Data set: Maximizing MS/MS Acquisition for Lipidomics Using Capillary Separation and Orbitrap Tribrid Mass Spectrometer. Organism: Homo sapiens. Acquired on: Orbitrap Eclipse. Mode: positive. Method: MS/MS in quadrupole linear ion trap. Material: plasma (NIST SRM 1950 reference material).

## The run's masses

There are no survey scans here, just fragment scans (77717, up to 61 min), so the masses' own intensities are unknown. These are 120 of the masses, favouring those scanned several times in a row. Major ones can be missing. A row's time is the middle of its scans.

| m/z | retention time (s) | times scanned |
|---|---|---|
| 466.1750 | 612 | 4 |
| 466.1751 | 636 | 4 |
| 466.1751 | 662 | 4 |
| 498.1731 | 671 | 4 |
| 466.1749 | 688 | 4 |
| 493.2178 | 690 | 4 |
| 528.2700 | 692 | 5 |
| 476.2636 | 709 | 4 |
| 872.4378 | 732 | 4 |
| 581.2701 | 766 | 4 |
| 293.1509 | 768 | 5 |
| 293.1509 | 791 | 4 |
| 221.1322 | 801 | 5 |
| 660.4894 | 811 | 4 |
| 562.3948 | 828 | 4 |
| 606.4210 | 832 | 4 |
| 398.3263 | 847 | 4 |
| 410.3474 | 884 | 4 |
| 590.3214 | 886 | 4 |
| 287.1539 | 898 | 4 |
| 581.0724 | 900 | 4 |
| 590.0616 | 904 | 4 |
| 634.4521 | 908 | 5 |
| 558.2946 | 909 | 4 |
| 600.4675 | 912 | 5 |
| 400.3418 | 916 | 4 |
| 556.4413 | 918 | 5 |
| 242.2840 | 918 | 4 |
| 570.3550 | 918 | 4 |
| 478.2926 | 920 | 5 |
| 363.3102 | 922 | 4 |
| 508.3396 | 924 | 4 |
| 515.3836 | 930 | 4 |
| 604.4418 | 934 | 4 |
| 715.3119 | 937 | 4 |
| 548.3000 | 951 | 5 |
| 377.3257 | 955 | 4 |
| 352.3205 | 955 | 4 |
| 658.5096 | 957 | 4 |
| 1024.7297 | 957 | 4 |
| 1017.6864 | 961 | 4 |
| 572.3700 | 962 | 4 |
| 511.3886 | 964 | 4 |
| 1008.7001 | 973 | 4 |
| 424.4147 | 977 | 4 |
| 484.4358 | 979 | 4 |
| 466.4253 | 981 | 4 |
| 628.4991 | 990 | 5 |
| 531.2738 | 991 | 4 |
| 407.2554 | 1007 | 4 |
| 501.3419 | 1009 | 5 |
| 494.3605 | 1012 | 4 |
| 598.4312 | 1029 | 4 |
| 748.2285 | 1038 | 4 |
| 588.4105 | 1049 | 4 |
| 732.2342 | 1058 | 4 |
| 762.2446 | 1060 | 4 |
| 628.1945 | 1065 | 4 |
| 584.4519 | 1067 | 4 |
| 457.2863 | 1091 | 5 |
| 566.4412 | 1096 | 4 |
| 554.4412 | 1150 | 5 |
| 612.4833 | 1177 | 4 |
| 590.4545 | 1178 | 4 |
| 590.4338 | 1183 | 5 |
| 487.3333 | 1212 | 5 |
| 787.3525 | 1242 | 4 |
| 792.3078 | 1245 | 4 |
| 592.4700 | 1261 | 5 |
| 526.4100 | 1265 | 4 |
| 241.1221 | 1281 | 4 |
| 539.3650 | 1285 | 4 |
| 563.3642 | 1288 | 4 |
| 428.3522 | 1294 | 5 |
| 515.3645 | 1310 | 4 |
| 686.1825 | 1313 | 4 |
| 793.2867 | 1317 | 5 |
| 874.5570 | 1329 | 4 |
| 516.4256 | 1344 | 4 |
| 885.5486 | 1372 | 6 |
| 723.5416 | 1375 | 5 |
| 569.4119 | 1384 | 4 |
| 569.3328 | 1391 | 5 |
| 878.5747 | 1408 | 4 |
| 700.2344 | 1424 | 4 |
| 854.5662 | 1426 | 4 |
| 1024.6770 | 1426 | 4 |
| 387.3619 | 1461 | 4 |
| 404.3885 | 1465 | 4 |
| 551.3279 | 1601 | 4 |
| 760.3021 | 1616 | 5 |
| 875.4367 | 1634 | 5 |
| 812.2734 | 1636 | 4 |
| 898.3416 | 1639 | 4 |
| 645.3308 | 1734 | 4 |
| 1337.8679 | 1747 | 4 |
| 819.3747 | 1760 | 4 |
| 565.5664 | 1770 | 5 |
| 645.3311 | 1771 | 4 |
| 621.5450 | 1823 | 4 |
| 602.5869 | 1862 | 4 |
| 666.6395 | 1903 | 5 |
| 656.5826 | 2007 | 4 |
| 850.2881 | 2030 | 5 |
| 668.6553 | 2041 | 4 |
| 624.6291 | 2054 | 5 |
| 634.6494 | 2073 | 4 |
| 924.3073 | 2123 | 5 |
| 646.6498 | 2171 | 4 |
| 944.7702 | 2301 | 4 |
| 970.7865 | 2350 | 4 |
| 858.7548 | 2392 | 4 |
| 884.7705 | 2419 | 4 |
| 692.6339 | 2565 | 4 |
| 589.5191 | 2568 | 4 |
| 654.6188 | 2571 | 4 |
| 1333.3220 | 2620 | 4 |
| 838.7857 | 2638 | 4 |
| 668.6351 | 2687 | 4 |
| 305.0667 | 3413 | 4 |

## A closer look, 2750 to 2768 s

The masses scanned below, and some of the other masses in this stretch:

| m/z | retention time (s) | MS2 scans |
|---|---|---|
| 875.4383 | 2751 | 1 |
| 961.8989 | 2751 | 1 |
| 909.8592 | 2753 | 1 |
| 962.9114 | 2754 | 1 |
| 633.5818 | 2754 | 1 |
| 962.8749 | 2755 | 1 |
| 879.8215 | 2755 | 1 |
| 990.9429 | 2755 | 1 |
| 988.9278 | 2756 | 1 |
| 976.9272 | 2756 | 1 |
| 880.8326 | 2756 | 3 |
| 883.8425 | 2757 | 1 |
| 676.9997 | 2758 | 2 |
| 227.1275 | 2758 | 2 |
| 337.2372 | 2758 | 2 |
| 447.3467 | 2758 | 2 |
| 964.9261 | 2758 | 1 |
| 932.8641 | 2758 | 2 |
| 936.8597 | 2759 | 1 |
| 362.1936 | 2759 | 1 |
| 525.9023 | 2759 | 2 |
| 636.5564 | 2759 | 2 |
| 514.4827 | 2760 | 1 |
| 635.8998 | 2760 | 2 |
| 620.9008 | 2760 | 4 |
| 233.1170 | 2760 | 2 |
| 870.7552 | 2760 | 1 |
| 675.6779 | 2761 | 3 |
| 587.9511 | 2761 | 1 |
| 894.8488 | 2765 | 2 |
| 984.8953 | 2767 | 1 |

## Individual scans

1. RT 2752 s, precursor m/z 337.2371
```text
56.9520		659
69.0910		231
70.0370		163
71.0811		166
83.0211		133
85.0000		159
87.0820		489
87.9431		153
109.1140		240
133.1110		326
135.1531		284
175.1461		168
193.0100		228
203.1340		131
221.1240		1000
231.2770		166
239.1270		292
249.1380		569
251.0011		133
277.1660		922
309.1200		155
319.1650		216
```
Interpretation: Best ion formula, uncertain: C20H33O4+. Some main peaks are unassigned, so the spectrum may be mixed.

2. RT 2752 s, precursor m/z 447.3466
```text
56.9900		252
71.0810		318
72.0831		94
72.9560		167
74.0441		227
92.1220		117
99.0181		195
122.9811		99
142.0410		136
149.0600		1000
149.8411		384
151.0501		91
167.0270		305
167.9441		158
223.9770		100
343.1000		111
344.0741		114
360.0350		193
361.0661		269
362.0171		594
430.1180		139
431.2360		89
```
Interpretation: The ion is C28H47O4+. Some main peaks are unassigned, so the spectrum may be mixed.

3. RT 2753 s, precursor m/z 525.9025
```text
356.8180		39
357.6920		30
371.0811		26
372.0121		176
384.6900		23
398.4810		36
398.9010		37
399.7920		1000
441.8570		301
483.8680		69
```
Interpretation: Likely inorganic or metal-containing ion. A better scan would help confirm this. Estimated probability 0.78.

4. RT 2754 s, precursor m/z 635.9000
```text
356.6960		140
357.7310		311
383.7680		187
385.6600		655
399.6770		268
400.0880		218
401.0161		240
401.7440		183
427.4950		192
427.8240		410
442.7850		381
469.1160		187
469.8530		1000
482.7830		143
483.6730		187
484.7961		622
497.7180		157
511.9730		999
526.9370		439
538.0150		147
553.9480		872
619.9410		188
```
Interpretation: Likely inorganic or metal-containing ion. Estimated probability 0.65.

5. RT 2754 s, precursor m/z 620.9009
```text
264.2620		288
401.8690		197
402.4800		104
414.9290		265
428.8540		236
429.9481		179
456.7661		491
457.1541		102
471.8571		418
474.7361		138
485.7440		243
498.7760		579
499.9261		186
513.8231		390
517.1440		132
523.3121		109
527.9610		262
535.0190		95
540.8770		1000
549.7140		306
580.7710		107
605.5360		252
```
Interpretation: Likely inorganic or metal-containing ion. Estimated probability 0.65.

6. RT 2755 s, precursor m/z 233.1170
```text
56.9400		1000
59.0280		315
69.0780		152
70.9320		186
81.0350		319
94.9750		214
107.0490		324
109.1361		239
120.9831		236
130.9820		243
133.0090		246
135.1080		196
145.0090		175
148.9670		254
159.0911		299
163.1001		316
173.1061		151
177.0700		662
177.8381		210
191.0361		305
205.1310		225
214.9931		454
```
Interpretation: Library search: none. No formula scored well.

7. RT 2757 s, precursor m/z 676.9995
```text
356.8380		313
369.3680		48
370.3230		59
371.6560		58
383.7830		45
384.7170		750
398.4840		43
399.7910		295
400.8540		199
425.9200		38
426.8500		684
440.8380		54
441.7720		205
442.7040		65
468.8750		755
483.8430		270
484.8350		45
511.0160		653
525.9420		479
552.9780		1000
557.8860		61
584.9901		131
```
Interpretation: Likely inorganic or metal-containing ion. Estimated probability 0.65.

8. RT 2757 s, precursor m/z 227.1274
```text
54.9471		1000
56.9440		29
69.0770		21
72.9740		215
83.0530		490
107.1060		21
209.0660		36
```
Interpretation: Best ion formula, uncertain: C12H19O4+. A better scan would help confirm this. Some main peaks are unassigned, so the spectrum may be mixed.

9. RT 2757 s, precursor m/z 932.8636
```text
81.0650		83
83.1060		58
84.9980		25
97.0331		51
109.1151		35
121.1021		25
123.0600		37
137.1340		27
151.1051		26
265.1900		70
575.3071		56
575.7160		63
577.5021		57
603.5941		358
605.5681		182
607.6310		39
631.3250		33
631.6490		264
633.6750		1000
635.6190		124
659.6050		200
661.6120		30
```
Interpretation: The ion is C59H114NO6+. Estimated probability 0.90. Class: Glycerolipids.

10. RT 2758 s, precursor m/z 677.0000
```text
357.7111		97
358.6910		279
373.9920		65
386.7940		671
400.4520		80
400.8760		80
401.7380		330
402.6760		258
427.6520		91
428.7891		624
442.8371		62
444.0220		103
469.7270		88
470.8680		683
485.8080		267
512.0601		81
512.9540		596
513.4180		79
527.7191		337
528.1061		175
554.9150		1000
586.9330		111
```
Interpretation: Likely inorganic or metal-containing ion. Estimated probability 0.65.

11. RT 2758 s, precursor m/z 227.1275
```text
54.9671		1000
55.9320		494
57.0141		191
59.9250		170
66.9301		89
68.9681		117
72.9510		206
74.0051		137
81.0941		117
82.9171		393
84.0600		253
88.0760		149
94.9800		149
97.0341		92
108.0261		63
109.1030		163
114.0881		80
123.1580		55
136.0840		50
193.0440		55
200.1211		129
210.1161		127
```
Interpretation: The ion is C12H19O4+. A better scan would help confirm this. Some main peaks are unassigned, so the spectrum may be mixed.

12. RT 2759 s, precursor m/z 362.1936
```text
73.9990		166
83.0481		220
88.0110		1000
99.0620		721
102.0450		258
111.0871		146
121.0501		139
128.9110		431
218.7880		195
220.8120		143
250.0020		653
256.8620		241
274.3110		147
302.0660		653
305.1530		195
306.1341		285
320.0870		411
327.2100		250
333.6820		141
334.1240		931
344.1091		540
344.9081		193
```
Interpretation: Best ion formula, uncertain: C18H29NNaO5+. Another ion of the same compound would help confirm this.

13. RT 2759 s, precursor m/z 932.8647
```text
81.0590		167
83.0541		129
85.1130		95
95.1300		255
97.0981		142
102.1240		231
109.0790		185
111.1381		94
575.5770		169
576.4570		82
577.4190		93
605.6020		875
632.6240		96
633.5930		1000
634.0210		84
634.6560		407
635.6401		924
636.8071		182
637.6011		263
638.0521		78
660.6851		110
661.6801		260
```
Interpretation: Best ion formula, uncertain: C59H114NO6+.

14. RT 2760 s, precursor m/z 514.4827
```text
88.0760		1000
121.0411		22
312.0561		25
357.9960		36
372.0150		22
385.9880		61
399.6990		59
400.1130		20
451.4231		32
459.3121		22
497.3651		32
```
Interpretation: Best ion formula, uncertain: C31H64NO4+. Estimated probability 0.64.
Fragment ions: 88.0760 C4H10NO+

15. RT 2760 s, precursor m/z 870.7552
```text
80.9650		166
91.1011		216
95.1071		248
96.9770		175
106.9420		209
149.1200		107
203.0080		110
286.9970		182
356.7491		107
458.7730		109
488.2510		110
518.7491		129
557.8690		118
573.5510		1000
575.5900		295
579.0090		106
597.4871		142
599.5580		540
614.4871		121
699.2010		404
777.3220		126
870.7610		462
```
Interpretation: Best ion formula, uncertain: C55H100NO6+.

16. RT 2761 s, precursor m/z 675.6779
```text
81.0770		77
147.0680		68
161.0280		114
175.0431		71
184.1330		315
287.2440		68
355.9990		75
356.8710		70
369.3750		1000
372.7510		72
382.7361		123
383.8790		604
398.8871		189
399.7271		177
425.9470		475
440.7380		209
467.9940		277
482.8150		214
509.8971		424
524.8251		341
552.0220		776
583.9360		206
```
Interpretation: Likely inorganic or metal-containing ion. A better scan would help confirm this. Estimated probability 0.78.

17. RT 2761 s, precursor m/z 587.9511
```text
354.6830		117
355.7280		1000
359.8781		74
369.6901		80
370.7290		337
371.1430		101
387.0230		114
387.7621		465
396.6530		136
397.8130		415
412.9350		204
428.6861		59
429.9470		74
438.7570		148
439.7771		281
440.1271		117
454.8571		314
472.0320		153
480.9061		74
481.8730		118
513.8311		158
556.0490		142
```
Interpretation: Likely inorganic or metal-containing ion. Estimated probability 0.65.

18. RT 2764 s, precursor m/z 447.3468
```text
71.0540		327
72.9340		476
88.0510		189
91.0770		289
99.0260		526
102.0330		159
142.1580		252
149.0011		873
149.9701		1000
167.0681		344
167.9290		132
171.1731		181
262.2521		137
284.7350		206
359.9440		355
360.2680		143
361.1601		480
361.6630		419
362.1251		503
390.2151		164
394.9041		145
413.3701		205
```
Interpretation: The ion is C28H47O4+. A better scan would help confirm this. Some main peaks are unassigned, so the spectrum may be mixed.

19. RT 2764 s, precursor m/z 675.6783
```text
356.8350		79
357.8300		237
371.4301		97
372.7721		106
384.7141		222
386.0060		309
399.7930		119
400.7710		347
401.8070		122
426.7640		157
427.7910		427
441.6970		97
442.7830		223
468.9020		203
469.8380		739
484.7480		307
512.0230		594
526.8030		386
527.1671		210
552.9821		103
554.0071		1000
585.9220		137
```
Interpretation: Likely inorganic or metal-containing ion. Estimated probability 0.65.

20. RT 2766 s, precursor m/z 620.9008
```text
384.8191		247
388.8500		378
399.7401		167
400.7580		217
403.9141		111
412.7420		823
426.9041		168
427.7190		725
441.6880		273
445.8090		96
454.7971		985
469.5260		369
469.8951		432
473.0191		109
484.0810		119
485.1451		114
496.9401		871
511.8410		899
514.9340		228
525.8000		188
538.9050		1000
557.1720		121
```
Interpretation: Likely inorganic or metal-containing ion. Estimated probability 0.65.

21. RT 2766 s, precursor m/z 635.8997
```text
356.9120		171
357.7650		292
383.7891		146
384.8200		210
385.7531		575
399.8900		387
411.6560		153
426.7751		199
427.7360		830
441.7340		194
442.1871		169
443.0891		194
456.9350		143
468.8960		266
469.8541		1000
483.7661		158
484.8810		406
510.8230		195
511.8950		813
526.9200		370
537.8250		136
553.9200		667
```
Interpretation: Likely inorganic or metal-containing ion. Estimated probability 0.65.

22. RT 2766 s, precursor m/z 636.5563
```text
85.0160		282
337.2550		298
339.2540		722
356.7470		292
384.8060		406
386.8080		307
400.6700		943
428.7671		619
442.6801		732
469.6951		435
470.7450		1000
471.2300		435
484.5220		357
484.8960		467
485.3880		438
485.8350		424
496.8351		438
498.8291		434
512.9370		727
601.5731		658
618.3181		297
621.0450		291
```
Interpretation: Likely inorganic or metal-containing ion. Estimated probability 0.65.

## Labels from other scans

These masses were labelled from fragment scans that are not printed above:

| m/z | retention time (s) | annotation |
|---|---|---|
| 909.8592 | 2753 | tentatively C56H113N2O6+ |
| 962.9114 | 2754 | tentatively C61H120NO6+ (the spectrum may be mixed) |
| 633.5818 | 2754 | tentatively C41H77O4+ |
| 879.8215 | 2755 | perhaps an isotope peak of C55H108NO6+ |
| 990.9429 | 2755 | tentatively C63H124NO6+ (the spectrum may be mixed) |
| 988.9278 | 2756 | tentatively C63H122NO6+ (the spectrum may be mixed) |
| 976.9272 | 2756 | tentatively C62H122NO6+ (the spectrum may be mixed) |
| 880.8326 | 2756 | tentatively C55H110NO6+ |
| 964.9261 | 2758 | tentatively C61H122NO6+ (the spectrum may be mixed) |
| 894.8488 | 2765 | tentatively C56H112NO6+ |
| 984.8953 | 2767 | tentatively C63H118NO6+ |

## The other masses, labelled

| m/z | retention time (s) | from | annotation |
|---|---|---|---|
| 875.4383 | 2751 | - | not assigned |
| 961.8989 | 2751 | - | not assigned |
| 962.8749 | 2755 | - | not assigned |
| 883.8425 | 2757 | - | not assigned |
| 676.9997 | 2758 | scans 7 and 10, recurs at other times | probably an inorganic or metal-containing ion (perhaps background, or a peak's tail) |
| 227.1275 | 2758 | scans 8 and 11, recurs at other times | tentatively C12H19O4+ (the spectrum may be mixed) (perhaps background, or a peak's tail) |
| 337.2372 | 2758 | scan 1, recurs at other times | tentatively C20H33O4+ (the spectrum may be mixed) (perhaps background, or a peak's tail) |
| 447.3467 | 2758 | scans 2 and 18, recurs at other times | probably C28H47O4+ (the spectrum may be mixed) (perhaps background, or a peak's tail) |
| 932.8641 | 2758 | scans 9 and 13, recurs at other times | C59H114NO6+ (perhaps background, or a peak's tail) |
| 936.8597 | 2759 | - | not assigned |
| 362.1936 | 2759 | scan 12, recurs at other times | tentatively C18H29NNaO5+ (perhaps background, or a peak's tail) |
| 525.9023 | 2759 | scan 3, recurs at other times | probably an inorganic or metal-containing ion (perhaps background, or a peak's tail) |
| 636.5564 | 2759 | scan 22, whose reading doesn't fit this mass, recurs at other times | not assigned (perhaps background, or a peak's tail) |
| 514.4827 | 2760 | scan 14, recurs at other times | tentatively C31H64NO4+ (perhaps background, or a peak's tail) |
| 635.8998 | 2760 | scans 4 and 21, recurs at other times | probably an inorganic or metal-containing ion (perhaps background, or a peak's tail) |
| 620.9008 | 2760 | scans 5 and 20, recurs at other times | probably an inorganic or metal-containing ion (perhaps background, or a peak's tail) |
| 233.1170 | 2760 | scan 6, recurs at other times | not assigned (perhaps background, or a peak's tail) |
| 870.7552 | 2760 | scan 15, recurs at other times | tentatively C55H100NO6+ (perhaps background, or a peak's tail) |
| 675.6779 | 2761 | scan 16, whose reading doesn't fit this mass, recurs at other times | not assigned (perhaps background, or a peak's tail) |
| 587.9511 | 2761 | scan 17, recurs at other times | probably an inorganic or metal-containing ion (perhaps background, or a peak's tail) |